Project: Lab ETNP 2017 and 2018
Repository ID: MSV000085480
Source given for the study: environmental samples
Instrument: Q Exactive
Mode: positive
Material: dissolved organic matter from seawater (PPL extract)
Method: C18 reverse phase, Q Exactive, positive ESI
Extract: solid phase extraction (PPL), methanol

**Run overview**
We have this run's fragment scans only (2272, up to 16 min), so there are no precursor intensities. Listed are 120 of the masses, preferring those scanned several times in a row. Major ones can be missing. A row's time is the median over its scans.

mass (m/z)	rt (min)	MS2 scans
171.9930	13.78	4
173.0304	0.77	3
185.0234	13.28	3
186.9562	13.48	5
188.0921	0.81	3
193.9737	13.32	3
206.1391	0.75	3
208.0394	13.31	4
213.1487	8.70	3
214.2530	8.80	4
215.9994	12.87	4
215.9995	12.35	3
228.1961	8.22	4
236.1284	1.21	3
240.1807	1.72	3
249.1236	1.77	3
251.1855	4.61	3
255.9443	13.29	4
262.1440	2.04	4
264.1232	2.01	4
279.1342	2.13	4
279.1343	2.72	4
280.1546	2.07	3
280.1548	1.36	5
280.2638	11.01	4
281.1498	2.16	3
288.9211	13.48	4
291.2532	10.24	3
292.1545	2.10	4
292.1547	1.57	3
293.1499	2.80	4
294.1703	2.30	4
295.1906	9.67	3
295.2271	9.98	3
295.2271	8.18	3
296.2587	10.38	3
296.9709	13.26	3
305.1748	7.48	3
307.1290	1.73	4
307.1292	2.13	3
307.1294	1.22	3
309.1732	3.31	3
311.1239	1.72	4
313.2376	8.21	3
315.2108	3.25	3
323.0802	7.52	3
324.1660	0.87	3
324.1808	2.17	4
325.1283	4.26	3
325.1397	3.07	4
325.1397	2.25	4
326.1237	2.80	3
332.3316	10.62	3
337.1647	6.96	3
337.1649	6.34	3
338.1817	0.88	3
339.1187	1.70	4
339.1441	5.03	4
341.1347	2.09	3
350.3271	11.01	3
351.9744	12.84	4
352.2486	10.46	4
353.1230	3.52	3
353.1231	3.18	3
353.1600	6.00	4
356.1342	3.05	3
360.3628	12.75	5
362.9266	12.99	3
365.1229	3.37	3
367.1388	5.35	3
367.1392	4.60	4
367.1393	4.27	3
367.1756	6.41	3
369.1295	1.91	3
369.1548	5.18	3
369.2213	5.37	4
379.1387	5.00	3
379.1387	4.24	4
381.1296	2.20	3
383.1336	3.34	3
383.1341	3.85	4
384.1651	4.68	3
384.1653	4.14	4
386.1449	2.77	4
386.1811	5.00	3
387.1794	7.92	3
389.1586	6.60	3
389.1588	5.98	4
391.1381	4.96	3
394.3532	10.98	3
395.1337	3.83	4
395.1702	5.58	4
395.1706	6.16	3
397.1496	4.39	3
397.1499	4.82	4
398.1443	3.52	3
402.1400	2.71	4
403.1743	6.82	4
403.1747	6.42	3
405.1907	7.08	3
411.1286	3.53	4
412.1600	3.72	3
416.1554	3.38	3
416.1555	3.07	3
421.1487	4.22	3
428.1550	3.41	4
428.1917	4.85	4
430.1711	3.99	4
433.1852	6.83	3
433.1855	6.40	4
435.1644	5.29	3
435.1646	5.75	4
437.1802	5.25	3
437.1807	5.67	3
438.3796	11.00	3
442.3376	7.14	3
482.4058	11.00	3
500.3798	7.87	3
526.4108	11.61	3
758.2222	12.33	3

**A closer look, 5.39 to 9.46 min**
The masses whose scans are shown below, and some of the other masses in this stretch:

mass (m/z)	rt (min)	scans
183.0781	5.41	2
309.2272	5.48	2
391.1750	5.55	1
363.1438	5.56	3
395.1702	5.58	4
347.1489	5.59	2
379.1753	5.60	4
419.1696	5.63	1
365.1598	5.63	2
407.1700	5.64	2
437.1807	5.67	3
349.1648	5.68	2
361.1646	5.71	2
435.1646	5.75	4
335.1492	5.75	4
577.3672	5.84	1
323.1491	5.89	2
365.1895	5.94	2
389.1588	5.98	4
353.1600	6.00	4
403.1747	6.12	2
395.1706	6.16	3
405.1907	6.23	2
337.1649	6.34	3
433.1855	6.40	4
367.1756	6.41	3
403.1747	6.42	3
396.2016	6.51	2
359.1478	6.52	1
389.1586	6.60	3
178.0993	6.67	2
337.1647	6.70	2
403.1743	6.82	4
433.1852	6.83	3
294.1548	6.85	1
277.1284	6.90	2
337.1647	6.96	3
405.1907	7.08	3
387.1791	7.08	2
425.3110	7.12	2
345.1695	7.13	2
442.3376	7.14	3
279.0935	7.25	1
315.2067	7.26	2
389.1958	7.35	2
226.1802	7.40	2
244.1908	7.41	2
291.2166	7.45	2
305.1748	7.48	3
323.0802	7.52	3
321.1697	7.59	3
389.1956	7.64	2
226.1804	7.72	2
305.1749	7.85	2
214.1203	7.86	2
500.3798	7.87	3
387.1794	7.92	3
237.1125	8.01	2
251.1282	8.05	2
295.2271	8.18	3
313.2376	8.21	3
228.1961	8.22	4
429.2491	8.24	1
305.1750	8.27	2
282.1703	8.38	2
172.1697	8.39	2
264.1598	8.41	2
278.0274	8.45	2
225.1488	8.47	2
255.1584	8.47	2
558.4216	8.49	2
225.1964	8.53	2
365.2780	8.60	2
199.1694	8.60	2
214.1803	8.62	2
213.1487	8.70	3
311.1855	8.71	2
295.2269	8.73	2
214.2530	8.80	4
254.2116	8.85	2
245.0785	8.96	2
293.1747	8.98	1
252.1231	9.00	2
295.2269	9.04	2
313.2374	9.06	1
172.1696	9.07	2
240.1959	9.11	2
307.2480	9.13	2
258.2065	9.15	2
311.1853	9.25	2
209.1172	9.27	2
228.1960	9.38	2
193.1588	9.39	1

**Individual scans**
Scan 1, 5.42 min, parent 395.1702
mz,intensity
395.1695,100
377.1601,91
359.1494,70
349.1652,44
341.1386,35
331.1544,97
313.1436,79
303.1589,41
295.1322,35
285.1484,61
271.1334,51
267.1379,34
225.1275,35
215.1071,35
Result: Ion formula C20H27O8+; adduct and structure open. Estimated probability 1.00. Likely class: Prenol lipids.
Peak formulas, by exact mass: 215.1071 C14H15O2+; 225.1275 C16H17O+; 267.1379 C18H19O2+; 271.1334 C17H19O3+; 285.1484 C18H21O3+; 295.1322 C19H19O3+; 303.1589 C18H23O4+; 313.1436 C19H21O4+; 331.1544 C19H23O5+; 341.1386 C20H21O5+; 349.1652 C19H25O6+; 359.1494 C20H23O6+; 377.1601 C20H25O7+; 395.1695 precursor

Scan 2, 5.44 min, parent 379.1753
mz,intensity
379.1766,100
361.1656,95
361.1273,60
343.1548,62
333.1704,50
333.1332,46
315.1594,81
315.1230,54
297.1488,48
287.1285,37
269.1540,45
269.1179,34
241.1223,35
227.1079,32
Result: Likely formula C20H26O7 ([M+H]+, ion C20H27O7+). Estimated probability 0.93.
Peak formulas, by exact mass: 227.1079 C15H15O2+; 241.1223 C16H17O2+; 269.1179 C17H17O3+; 269.1540 C18H21O2+; 287.1285 C17H19O4+; 297.1488 C19H21O3+; 315.1230 C18H19O5+; 315.1594 C19H23O4+; 333.1332 C18H21O6+; 333.1704 C19H25O5+; 343.1548 C20H23O5+; 361.1656 C20H25O6+; 379.1766 precursor

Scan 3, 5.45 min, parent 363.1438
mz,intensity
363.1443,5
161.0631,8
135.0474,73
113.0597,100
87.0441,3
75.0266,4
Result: Ion formula C19H23O7+; adduct and structure open. Possibly formed in the source. Estimated probability 0.98.
Peak formulas, by exact mass: 113.0597 C6H9O2+; 363.1443 precursor

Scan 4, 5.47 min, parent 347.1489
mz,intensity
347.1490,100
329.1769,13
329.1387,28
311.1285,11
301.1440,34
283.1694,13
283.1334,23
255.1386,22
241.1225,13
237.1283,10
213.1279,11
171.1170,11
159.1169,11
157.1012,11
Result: Ion formula C19H23O6+; adduct and structure open. Estimated probability 1.00.
Peak formulas, by exact mass: 157.1012 C12H13+; 159.1169 C12H15+; 171.1170 C13H15+; 213.1279 C15H17O+; 237.1283 C17H17O+; 241.1225 C16H17O2+; 255.1386 C17H19O2+; 283.1334 C18H19O3+; 301.1440 C18H21O4+; 311.1285 C19H19O4+; 329.1387 C19H21O5+; 347.1490 precursor

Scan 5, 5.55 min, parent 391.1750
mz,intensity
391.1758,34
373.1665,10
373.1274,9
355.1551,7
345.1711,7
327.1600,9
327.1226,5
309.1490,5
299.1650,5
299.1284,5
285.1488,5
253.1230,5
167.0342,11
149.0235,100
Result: Ion formula C21H27O7+; adduct and structure open. Estimated probability 1.00.
Peak formulas, by exact mass: 149.0235 C8H5O3+; 167.0342 C8H7O4+; 253.1230 C17H17O2+; 285.1488 C18H21O3+; 299.1284 C18H19O4+; 299.1650 C19H23O3+; 309.1490 C20H21O3+; 327.1226 C19H19O5+; 327.1600 C20H23O4+; 345.1711 C20H25O5+; 355.1551 C21H23O5+; 391.1758 precursor

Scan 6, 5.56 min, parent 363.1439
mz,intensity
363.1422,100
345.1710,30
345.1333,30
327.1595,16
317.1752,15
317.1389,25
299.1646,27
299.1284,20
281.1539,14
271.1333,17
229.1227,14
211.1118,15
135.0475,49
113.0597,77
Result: Ion formula C19H23O7+; adduct and structure open. Estimated probability 0.99.
Peak formulas, by exact mass: 113.0597 C6H9O2+; 211.1118 C15H15O+; 229.1227 C15H17O2+; 271.1333 C17H19O3+; 299.1284 C18H19O4+; 317.1389 C18H21O5+; 345.1333 C19H21O6+; 363.1422 precursor

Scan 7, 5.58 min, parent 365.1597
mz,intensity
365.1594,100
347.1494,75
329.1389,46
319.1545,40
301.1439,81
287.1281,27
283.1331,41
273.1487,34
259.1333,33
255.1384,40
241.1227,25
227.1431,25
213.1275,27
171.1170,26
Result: Likely formula C19H24O7 ([M+H]+, ion C19H25O7+). Estimated probability 0.89.
Peak formulas, by exact mass: 171.1170 C13H15+; 213.1275 C15H17O+; 227.1431 C16H19O+; 241.1227 C16H17O2+; 255.1384 C17H19O2+; 259.1333 C16H19O3+; 273.1487 C17H21O3+; 283.1331 C18H19O3+; 287.1281 C17H19O4+; 301.1439 C18H21O4+; 319.1545 C18H23O5+; 329.1389 C19H21O5+; 347.1494 C19H23O6+; 365.1594 precursor

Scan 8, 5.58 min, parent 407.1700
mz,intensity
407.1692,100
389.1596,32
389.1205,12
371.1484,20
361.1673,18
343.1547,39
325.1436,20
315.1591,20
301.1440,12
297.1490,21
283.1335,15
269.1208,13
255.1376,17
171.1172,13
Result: Likely formula C21H26O8 ([M+H]+, ion C21H27O8+). Estimated probability 0.73.
Peak formulas, by exact mass: 171.1172 C13H15+; 255.1376 C17H19O2+; 283.1335 C18H19O3+; 297.1490 C19H21O3+; 301.1440 C18H21O4+; 315.1591 C19H23O4+; 325.1436 C20H21O4+; 343.1547 C20H23O5+; 371.1484 C21H23O6+; 389.1596 C21H25O7+; 407.1692 precursor

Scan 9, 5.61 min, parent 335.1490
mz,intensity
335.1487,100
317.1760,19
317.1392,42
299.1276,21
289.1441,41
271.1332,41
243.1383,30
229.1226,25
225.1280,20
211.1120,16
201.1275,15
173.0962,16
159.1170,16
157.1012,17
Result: Ion formula C18H23O6+; adduct and structure open. Estimated probability 1.00.
Peak formulas, by exact mass: 157.1012 C12H13+; 159.1170 C12H15+; 173.0962 C12H13O+; 201.1275 C14H17O+; 211.1120 C15H15O+; 225.1280 C16H17O+; 229.1226 C15H17O2+; 243.1383 C16H19O2+; 271.1332 C17H19O3+; 289.1441 C17H21O4+; 299.1276 C18H19O4+; 317.1392 C18H21O5+; 335.1487 precursor

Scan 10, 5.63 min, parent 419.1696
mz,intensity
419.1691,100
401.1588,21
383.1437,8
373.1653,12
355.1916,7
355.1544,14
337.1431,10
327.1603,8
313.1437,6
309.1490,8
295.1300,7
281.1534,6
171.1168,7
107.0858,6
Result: Best ion formula, uncertain: C22H27O8+. Estimated probability 0.73.
Peak formulas, by exact mass: 107.0858 C8H11+; 171.1168 C13H15+; 281.1534 C19H21O2+; 309.1490 C20H21O3+; 313.1437 C19H21O4+; 327.1603 C20H23O4+; 337.1431 C21H21O4+; 355.1544 C21H23O5+; 373.1653 C21H25O6+; 401.1588 C22H25O7+; 419.1691 precursor

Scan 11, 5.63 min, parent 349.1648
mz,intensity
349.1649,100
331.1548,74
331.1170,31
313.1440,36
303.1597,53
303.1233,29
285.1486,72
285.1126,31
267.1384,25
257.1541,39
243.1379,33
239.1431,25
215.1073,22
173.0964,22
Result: Ion formula C19H25O6+; adduct and structure open. Estimated probability 1.00.
Peak formulas, by exact mass: 173.0964 C12H13O+; 215.1073 C14H15O2+; 239.1431 C17H19O+; 243.1379 C16H19O2+; 257.1541 C17H21O2+; 267.1384 C18H19O2+; 285.1126 C17H17O4+; 285.1486 C18H21O3+; 303.1233 C17H19O5+; 303.1597 C18H23O4+; 313.1440 C19H21O4+; 331.1548 C19H23O5+; 349.1649 precursor

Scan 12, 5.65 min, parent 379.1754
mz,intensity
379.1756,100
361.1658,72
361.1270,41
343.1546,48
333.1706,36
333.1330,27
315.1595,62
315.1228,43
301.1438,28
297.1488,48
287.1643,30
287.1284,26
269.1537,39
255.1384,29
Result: Likely formula C20H26O7 ([M+H]+, ion C20H27O7+). Estimated probability 0.93.
Peak formulas, by exact mass: 255.1384 C17H19O2+; 269.1537 C18H21O2+; 287.1284 C17H19O4+; 287.1643 C18H23O3+; 297.1488 C19H21O3+; 301.1438 C18H21O4+; 315.1228 C18H19O5+; 315.1595 C19H23O4+; 333.1330 C18H21O6+; 333.1706 C19H25O5+; 343.1546 C20H23O5+; 361.1658 C20H25O6+; 379.1756 precursor

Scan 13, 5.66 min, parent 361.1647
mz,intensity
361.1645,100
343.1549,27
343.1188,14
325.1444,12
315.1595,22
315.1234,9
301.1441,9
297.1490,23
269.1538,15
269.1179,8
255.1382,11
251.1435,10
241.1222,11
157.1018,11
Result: Ion formula C20H25O6+; adduct and structure open. Estimated probability 1.00.
Peak formulas, by exact mass: 157.1018 C12H13+; 241.1222 C16H17O2+; 251.1435 C18H19O+; 255.1382 C17H19O2+; 269.1179 C17H17O3+; 269.1538 C18H21O2+; 297.1490 C19H21O3+; 301.1441 C18H21O4+; 315.1234 C18H19O5+; 315.1595 C19H23O4+; 325.1444 C20H21O4+; 343.1549 C20H23O5+; 361.1645 precursor

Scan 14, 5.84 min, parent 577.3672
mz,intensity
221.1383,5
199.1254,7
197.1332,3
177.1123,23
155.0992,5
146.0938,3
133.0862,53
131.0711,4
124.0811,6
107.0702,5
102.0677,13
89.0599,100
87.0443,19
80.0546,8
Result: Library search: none. Formula: undetermined. By mass alone: 133.0862 C6H13O3+, 107.0702 C4H11O3+, 89.0599 C4H9O2+, 87.0443 C4H7O2+. Often a marker: 133.0862 (polyethylene glycol unit), 89.0599 (polyethylene glycol unit); isomers are possible.

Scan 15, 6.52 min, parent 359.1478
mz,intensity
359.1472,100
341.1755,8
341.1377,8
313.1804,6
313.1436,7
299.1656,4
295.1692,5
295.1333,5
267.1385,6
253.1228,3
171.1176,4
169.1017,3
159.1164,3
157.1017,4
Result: Ion formula C20H23O6+; adduct and structure open. Possibly formed in the source. Estimated probability 0.92.
Peak formulas, by exact mass: 157.1017 C12H13+; 159.1164 C12H15+; 169.1017 C13H13+; 171.1176 C13H15+; 253.1228 C17H17O2+; 267.1385 C18H19O2+; 295.1333 C19H19O3+; 313.1436 C19H21O4+; 341.1377 C20H21O5+; 359.1472 precursor

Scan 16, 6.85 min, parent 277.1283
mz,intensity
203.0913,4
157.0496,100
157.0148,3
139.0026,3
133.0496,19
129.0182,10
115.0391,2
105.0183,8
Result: [M+H]+, C12H20O7, CCOC(=O)CC(O)(CC(=O)OCC)C(=O)OCC, Triethyl citrate [level 2].
Peak formulas, by exact mass: 105.0183 C3H5O4+; 115.0391 C5H7O3+; 129.0182 C5H5O4+; 133.0496 C5H9O4+; 157.0496 C7H9O4+; 203.0913 C9H15O5+

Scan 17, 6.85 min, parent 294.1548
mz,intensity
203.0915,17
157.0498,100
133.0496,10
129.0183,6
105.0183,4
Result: Elutes with scan 16, and together they fit one molecule, C12H20O7, as [M+H]+ there and [M+NH4]+ here. Putatively Triethyl citrate (C12H20O7, [M+NH4]+): CCOC(=O)CC(O)(CC(=O)OCC)C(=O)OCC Isomers are not excluded.
Peak formulas, by exact mass: 105.0183 C3H5O4+; 129.0183 C5H5O4+; 133.0496 C5H9O4+; 157.0498 C7H9O4+; 203.0915 C9H15O5+

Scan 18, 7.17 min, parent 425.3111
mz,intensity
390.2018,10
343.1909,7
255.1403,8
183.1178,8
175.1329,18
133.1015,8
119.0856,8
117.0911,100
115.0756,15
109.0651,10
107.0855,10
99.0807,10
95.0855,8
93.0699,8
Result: [M+H]+ of C21H44O8, probably PPG (7), CC(O)COC(C)COC(C)COC(C)COC(C)COC(C)COC(C)CO. Estimated probability 0.83. Likely class: Organooxygen compounds.
Chance of each structure for C21H44O8 [M+H]+: PPG (7), CC(O)COC(C)COC(C)COC(C)COC(C)COC(C)COC(C)CO (0.83); something else (0.17)
Peak formulas, by exact mass: 93.0699 C7H9+; 95.0855 C7H11+; 99.0807 C6H11O+; 107.0855 C8H11+; 109.0651 C7H9O+; 115.0756 C6H11O2+; 117.0911 C6H13O2+; 119.0856 C9H11+; 133.1015 C10H13+; 175.1329 C9H19O3+; 183.1178 C14H15+

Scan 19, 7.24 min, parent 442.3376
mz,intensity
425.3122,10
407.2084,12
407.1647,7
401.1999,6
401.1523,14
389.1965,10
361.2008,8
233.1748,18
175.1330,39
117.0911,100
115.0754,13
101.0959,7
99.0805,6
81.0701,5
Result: Comes out with scan 18, and together they fit one molecule, C21H44O8, as [M+H]+ there and [M+NH4]+ here. Tentatively PPG (7), CC(O)COC(C)COC(C)COC(C)COC(C)COC(C)COC(C)CO (C21H44O8, [M+NH4]+). Estimated probability 0.69.
Chance of each structure for C21H44O8 [M+NH4]+: PPG (7), CC(O)COC(C)COC(C)COC(C)COC(C)COC(C)COC(C)CO (0.69); CC(O)COCC(C)OCC(C)OCC(C)OCC(C)OCC(C)OCC(C)O (0.04); something else (0.27)
Peak formulas, by exact mass: 81.0701 C6H9+; 99.0805 C6H11O+; 101.0959 C6H13O+; 115.0754 C6H11O2+; 117.0911 C6H13O2+; 175.1330 C9H19O3+; 233.1748 C12H25O4+; 425.3122 C21H45O8+

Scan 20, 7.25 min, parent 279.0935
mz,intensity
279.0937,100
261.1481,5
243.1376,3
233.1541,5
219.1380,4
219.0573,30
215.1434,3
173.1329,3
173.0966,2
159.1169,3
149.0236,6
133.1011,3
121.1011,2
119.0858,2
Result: Ion formula C18H16OP+; adduct and structure open.

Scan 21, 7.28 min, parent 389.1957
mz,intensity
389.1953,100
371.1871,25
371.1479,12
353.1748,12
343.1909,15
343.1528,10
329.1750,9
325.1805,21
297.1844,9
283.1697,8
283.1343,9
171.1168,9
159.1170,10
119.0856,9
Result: Likely formula C22H28O6 ([M+H]+, ion C22H29O6+). Estimated probability 0.85.
Chance of each structure for C22H28O6 [M+H]+: Quassin, COC1=CC(C)C2CC3OC(=O)CC4C(C)=C(OC)C(=O)C(C2(C)C1=O)C34C (0.16); CC(C)C12OC1CC1(O)C3(C)CCC4=C(COC4=O)C3CC3OC31C2CC=O (0.12); COC1=CC(C)C2CC3OC(=O)C=C4C(C)C5OCOC5C(C43C)C2(C)C1=O (0.07); CC(C)C12OC1C1OC13C1C(CC4C5=C(CCC43C)C(=O)OC5)C1C(O)C2O (0.03); something else (0.62)
Peak formulas, by exact mass: 119.0856 C9H11+; 159.1170 C12H15+; 171.1168 C13H15+; 283.1697 C19H23O2+; 297.1844 C20H25O2+; 325.1805 C21H25O3+; 329.1750 C20H25O4+; 343.1909 C21H27O4+; 353.1748 C22H25O4+; 389.1953 precursor

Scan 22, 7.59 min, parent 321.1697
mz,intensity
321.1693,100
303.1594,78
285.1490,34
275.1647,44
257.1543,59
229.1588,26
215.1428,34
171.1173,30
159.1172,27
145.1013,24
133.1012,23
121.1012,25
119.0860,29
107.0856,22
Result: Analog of Burrodin (C=C1C(=O)OC2CC(C)C3C(O)CC(=O)C3(C)CC12); mass difference +56.0262, +C3H4O. 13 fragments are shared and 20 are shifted. So [M+H]+ of C18H24O5. The formula is firmer than the structure.
Peak formulas, by exact mass: 107.0856 C8H11+; 119.0860 C9H11+; 121.1012 C9H13+; 133.1012 C10H13+; 145.1013 C11H13+; 159.1172 C12H15+; 215.1428 C15H19O+; 229.1588 C16H21O+; 257.1543 C17H21O2+; 275.1647 C17H23O3+; 285.1490 C18H21O3+; 303.1594 C18H23O4+; 321.1693 precursor

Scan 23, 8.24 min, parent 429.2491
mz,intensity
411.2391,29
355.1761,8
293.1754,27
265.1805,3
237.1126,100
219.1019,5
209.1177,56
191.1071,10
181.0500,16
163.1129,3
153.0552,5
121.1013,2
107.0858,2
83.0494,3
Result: Likely formula C22H36O8 ([M+H]+, ion C22H37O8+). Estimated probability 0.92.
Peak formulas, by exact mass: 153.0552 C8H9O3+; 181.0500 C9H9O4+; 191.1071 C12H15O2+; 209.1177 C12H17O3+; 219.1019 C13H15O3+; 237.1126 C13H17O4+; 293.1754 C17H25O4+; 355.1761 C18H27O7+; 411.2391 C22H35O7+

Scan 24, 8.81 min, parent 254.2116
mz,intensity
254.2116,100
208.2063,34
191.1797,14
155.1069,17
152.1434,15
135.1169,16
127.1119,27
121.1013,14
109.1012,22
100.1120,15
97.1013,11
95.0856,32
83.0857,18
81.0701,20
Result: Ion formula C15H28NO2+; adduct and structure open. Estimated probability 0.99.
Peak formulas, by exact mass: 81.0701 C6H9+; 83.0857 C6H11+; 95.0856 C7H11+; 97.1013 C7H13+; 100.1120 C6H14N+; 109.1012 C8H13+; 121.1013 C9H13+; 127.1119 C8H15O+; 135.1169 C10H15+; 152.1434 C10H18N+; 155.1069 C9H15O2+; 191.1797 C14H23+; 208.2063 C14H26N+; 254.2116 precursor

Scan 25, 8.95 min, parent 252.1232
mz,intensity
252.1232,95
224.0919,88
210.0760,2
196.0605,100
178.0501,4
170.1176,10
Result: Ion formula C13H18NO4+; adduct and structure open. Estimated probability 1.00. Likely class: Pyridines and derivatives.
Peak formulas, by exact mass: 170.1176 C9H16NO2+; 196.0605 C9H10NO4+; 224.0919 C11H14NO4+; 252.1232 precursor

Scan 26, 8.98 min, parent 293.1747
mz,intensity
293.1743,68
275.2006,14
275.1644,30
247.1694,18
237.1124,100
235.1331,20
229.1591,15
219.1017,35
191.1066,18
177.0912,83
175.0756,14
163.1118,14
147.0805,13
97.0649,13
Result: Ion formula C17H25O4+; adduct and structure open. Estimated probability 1.00.
Peak formulas, by exact mass: 97.0649 C6H9O+; 147.0805 C10H11O+; 163.1118 C11H15O+; 175.0756 C11H11O2+; 177.0912 C11H13O2+; 191.1066 C12H15O2+; 219.1017 C13H15O3+; 229.1591 C16H21O+; 235.1331 C14H19O3+; 237.1124 C13H17O4+; 247.1694 C16H23O2+; 275.1644 C17H23O3+; 293.1743 precursor

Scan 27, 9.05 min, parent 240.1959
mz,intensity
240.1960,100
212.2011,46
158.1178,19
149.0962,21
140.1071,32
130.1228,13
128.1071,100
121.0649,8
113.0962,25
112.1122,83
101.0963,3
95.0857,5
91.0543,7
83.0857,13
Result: Ion formula C14H26NO2+; adduct and structure open. Estimated probability 0.95.
Peak formulas, by exact mass: 83.0857 C6H11+; 91.0543 C7H7+; 95.0857 C7H11+; 112.1122 C7H14N+; 113.0962 C7H13O+; 121.0649 C8H9O+; 128.1071 C7H14NO+; 130.1228 C7H16NO+; 140.1071 C8H14NO+; 158.1178 C8H16NO2+; 212.2011 C13H26NO+; 240.1960 precursor

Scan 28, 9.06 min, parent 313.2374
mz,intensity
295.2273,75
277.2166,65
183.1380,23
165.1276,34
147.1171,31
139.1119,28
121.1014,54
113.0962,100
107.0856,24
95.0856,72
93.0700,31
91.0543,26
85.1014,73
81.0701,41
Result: Ion formula C18H33O4+; adduct and structure open. Estimated probability 0.99.
Chance of each structure for C18H32O4 [M+H]+: 10,12-dioxooctadecanoic acid, CCCCCCC(=O)CC(=O)CCCCCCCCC(=O)O (0.13); something else (0.87)
Peak formulas, by exact mass: 81.0701 C6H9+; 85.1014 C6H13+; 91.0543 C7H7+; 93.0700 C7H9+; 95.0856 C7H11+; 107.0856 C8H11+; 113.0962 C7H13O+; 121.1014 C9H13+; 139.1119 C9H15O+; 147.1171 C11H15+; 165.1276 C11H17O+; 183.1380 C11H19O2+; 277.2166 C18H29O2+; 295.2273 C18H31O3+

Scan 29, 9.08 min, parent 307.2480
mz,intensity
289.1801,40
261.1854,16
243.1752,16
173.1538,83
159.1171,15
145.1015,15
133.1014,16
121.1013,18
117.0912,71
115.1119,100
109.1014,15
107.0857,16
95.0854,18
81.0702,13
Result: Likely formula C16H34O5 ([M+H]+, ion C16H35O5+). Estimated probability 0.97. Likely class: Organooxygen compounds.
Chance of each structure for C16H34O5 [M+H]+: CCCCOCC(C)OCC(C)OCC(C)OCC(C)O (0.09); 2-[2-[2-(2-butoxypropoxy)propoxy]propoxy]propan-1-ol, CCCCOC(C)COC(C)COC(C)COC(C)CO (0.03); something else (0.88)
Peak formulas, by exact mass: 81.0702 C6H9+; 95.0854 C7H11+; 107.0857 C8H11+; 109.1014 C8H13+; 115.1119 C7H15O+; 117.0912 C6H13O2+; 121.1013 C9H13+; 133.1014 C10H13+; 145.1015 C11H13+; 159.1171 C12H15+; 173.1538 C10H21O2+

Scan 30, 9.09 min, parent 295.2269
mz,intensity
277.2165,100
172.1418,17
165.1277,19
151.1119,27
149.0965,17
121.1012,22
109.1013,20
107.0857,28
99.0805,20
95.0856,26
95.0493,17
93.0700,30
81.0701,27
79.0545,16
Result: Ion formula C18H31O3+; adduct and structure open. Estimated probability 1.00. Likely class: Fatty Acyls.
Peak formulas, by exact mass: 79.0545 C6H7+; 81.0701 C6H9+; 93.0700 C7H9+; 95.0493 C6H7O+; 95.0856 C7H11+; 99.0805 C6H11O+; 107.0857 C8H11+; 109.1013 C8H13+; 121.1012 C9H13+; 149.0965 C10H13O+; 151.1119 C10H15O+; 165.1277 C11H17O+; 277.2165 C18H29O2+

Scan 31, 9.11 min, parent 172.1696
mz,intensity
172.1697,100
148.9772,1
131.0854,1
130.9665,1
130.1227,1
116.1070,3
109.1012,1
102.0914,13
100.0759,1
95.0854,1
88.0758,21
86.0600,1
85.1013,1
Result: Likely formula C10H21NO ([M+H]+, ion C10H22NO+). Estimated probability 0.98.
Chance of each structure for C10H21NO [M+H]+: Decanamide, CCCCCCCCCC(N)=O (0.12); N,N-Dimethyloctanamide, CCCCCCCC(=O)N(C)C (0.07); something else (0.81)
Peak formulas, by exact mass: 85.1013 C6H13+; 88.0758 C4H10NO+; 95.0854 C7H11+; 100.0759 C5H10NO+; 102.0914 C5H12NO+; 109.1012 C8H13+; 116.1070 C6H14NO+; 172.1697 precursor

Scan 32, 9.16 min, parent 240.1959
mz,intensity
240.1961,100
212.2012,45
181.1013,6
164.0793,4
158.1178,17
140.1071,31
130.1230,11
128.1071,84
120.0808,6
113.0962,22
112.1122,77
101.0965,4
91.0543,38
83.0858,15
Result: Ion formula C14H26NO2+; adduct and structure open. Estimated probability 0.95.
Peak formulas, by exact mass: 83.0858 C6H11+; 91.0543 C7H7+; 101.0965 C6H13O+; 112.1122 C7H14N+; 113.0962 C7H13O+; 120.0808 C8H10N+; 128.1071 C7H14NO+; 130.1230 C7H16NO+; 140.1071 C8H14NO+; 158.1178 C8H16NO2+; 212.2012 C13H26NO+; 240.1961 precursor

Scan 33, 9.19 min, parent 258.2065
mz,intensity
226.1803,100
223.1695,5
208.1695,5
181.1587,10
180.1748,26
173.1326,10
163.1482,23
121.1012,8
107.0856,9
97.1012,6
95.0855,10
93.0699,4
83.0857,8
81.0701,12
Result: Ion formula C14H28NO3+; adduct and structure open. Estimated probability 1.00. Likely class: Fatty Acyls.
Peak formulas, by exact mass: 81.0701 C6H9+; 83.0857 C6H11+; 93.0699 C7H9+; 95.0855 C7H11+; 97.1012 C7H13+; 107.0856 C8H11+; 121.1012 C9H13+; 163.1482 C12H19+; 173.1326 C13H17+; 180.1748 C12H22N+; 181.1587 C12H21O+; 208.1695 C13H22NO+; 223.1695 C14H23O2+; 226.1803 C13H24NO2+

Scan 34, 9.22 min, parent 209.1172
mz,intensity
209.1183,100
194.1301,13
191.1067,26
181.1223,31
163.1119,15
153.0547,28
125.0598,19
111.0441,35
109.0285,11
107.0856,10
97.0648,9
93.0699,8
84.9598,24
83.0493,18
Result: Ion formula C12H17O3+; adduct and structure open. Estimated probability 0.99.
Peak formulas, by exact mass: 83.0493 C5H7O+; 93.0699 C7H9+; 97.0648 C6H9O+; 107.0856 C8H11+; 109.0285 C6H5O2+; 111.0441 C6H7O2+; 125.0598 C7H9O2+; 153.0547 C8H9O3+; 163.1119 C11H15O+; 181.1223 C11H17O2+; 191.1067 C12H15O2+; 209.1183 precursor

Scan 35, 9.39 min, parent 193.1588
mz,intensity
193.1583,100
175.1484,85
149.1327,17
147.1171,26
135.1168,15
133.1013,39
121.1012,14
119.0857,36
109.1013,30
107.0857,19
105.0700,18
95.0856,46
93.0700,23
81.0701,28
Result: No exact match. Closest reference: b-Caryophyllene oxide, C=C1CCC2OC2(C)CCC2C1CC2(C)C ([M+H]+ 221.1900), shifted by -28.0313 (-C2H4). (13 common, 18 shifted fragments) That gives C13H20O ([M+H]+). The scaffold is a hypothesis.
Peak formulas, by exact mass: 81.0701 C6H9+; 93.0700 C7H9+; 95.0856 C7H11+; 105.0700 C8H9+; 107.0857 C8H11+; 109.1013 C8H13+; 119.0857 C9H11+; 121.1012 C9H13+; 133.1013 C10H13+; 135.1168 C10H15+; 147.1171 C11H15+; 149.1327 C11H17+; 175.1484 C13H19+; 193.1583 precursor

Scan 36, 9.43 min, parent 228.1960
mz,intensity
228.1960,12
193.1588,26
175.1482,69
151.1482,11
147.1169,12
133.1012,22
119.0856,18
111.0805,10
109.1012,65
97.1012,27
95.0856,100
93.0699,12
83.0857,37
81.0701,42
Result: Ion formula C13H26NO2+; adduct and structure open. Estimated probability 1.00. Likely class: Fatty Acyls.
Peak formulas, by exact mass: 81.0701 C6H9+; 83.0857 C6H11+; 93.0699 C7H9+; 95.0856 C7H11+; 97.1012 C7H13+; 109.1012 C8H13+; 111.0805 C7H11O+; 119.0856 C9H11+; 133.1012 C10H13+; 147.1169 C11H15+; 151.1482 C11H19+; 175.1482 C13H19+; 193.1588 C13H21O+; 228.1960 precursor

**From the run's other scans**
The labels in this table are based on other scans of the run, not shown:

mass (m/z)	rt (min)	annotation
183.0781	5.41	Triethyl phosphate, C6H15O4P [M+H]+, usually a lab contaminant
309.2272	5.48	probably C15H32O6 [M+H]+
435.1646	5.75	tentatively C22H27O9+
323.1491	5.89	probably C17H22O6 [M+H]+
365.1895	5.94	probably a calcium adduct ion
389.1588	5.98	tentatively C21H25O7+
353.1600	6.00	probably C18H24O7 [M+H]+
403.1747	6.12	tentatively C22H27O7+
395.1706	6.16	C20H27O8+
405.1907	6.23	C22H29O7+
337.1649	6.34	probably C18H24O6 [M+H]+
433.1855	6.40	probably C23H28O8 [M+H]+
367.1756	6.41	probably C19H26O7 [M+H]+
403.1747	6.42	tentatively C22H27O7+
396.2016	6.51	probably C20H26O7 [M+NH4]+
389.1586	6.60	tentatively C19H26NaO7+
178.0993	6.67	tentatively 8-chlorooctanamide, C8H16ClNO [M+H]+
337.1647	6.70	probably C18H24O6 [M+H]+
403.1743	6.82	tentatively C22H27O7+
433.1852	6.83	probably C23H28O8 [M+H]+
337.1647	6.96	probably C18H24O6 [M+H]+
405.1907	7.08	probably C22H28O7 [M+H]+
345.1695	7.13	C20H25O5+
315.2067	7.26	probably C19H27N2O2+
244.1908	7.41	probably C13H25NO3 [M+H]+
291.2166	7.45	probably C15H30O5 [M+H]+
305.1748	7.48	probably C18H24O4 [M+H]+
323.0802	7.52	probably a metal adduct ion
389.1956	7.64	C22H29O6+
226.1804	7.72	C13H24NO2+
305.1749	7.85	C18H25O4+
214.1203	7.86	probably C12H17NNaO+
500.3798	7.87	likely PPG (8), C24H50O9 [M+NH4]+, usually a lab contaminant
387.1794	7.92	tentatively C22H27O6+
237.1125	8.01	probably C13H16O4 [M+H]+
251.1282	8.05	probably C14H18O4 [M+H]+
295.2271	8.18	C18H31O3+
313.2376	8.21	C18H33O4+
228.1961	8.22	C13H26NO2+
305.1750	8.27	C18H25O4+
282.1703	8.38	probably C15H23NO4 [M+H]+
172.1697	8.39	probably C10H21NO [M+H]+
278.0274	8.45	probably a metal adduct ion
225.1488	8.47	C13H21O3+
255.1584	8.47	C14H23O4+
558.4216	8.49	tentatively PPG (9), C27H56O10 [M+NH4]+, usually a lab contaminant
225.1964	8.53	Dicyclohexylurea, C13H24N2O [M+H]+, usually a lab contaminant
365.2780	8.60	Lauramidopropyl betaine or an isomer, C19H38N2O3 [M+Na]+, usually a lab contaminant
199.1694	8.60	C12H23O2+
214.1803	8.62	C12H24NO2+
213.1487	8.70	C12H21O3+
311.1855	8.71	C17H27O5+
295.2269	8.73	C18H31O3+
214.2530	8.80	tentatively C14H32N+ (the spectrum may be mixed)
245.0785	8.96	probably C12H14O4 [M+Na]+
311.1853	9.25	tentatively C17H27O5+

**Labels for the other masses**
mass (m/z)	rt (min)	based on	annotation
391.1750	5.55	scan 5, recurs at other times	C21H27O7+ (perhaps background, or a peak's tail)
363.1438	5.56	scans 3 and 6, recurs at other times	C19H23O7+ (perhaps background, or a peak's tail)
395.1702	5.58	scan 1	C20H27O8+
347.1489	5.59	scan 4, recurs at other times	C19H23O6+ (perhaps background, or a peak's tail)
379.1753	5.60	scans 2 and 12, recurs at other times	probably C20H26O7 [M+H]+ (perhaps background, or a peak's tail)
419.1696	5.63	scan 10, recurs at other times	tentatively C22H27O8+ (perhaps background, or a peak's tail)
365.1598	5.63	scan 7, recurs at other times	probably C19H24O7 [M+H]+ (perhaps background, or a peak's tail)
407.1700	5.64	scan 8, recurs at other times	probably C21H26O8 [M+H]+ (perhaps background, or a peak's tail)
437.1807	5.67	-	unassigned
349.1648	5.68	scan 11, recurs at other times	C19H25O6+ (perhaps background, or a peak's tail)
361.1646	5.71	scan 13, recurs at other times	C20H25O6+ (perhaps background, or a peak's tail)
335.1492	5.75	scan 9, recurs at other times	C18H23O6+ (perhaps background, or a peak's tail)
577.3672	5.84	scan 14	unassigned
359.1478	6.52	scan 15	probably C20H23O6+
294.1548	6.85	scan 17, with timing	probably [M+NH4]+ of the molecule that gives 277.1284 (putatively Triethyl citrate), usually a lab contaminant
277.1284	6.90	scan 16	putatively Triethyl citrate, C12H20O7 [M+H]+, usually a lab contaminant
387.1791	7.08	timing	probably [M+H-H2O]+ of the molecule that gives 405.1907 (C22H28O7)
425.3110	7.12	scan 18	likely PPG (7), C21H44O8 [M+H]+, usually a lab contaminant
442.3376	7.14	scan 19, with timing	probably [M+NH4]+ of the molecule that gives 425.3110 (likely PPG (7)), usually a lab contaminant
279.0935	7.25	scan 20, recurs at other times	probably C18H16OP+ (perhaps background, or a peak's tail)
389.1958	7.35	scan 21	probably C22H28O6 [M+H]+
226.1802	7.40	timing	probably [M+H-H2O]+ of the molecule that gives 244.1908 (C13H25NO3)
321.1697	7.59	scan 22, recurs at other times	probably C18H24O5 [M+H]+ (perhaps background, or a peak's tail)
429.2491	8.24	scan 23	probably C22H36O8 [M+H]+
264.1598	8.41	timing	probably [M+H-H2O]+ of the molecule that gives 282.1703 (C15H23NO4)
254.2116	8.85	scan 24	C15H28NO2+
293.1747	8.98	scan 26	C17H25O4+
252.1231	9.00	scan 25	C13H18NO4+
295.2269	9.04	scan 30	C18H31O3+
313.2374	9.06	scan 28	C18H33O4+
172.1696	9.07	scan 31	probably C10H21NO [M+H]+
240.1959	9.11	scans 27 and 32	C14H26NO2+
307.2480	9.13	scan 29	probably C16H34O5 [M+H]+
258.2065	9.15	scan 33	C14H28NO3+
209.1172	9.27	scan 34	C12H17O3+
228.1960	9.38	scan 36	C13H26NO2+
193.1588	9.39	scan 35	probably C13H20O [M+H]+

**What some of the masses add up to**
- At 6.90 min, 2 masses probably come from one molecule, putatively Triethyl citrate (C12H20O7), usually a lab contaminant: 277.1284 [M+H]+ and 294.1548 [M+NH4]+.
- At 7.08 min, 2 masses probably come from one molecule, C22H28O7: 405.1907 [M+H]+ and 387.1791 [M+H-H2O]+.
- At 7.12 min, 2 masses probably come from one molecule, likely PPG (7) (C21H44O8), usually a lab contaminant: 425.3110 [M+H]+ and 442.3376 [M+NH4]+.
- At 7.41 min, 2 masses probably come from one molecule, C13H25NO3: 244.1908 [M+H]+ and 226.1802 [M+H-H2O]+.
- At 8.38 min, 2 masses probably come from one molecule, C15H23NO4: 282.1703 [M+H]+ and 264.1598 [M+H-H2O]+.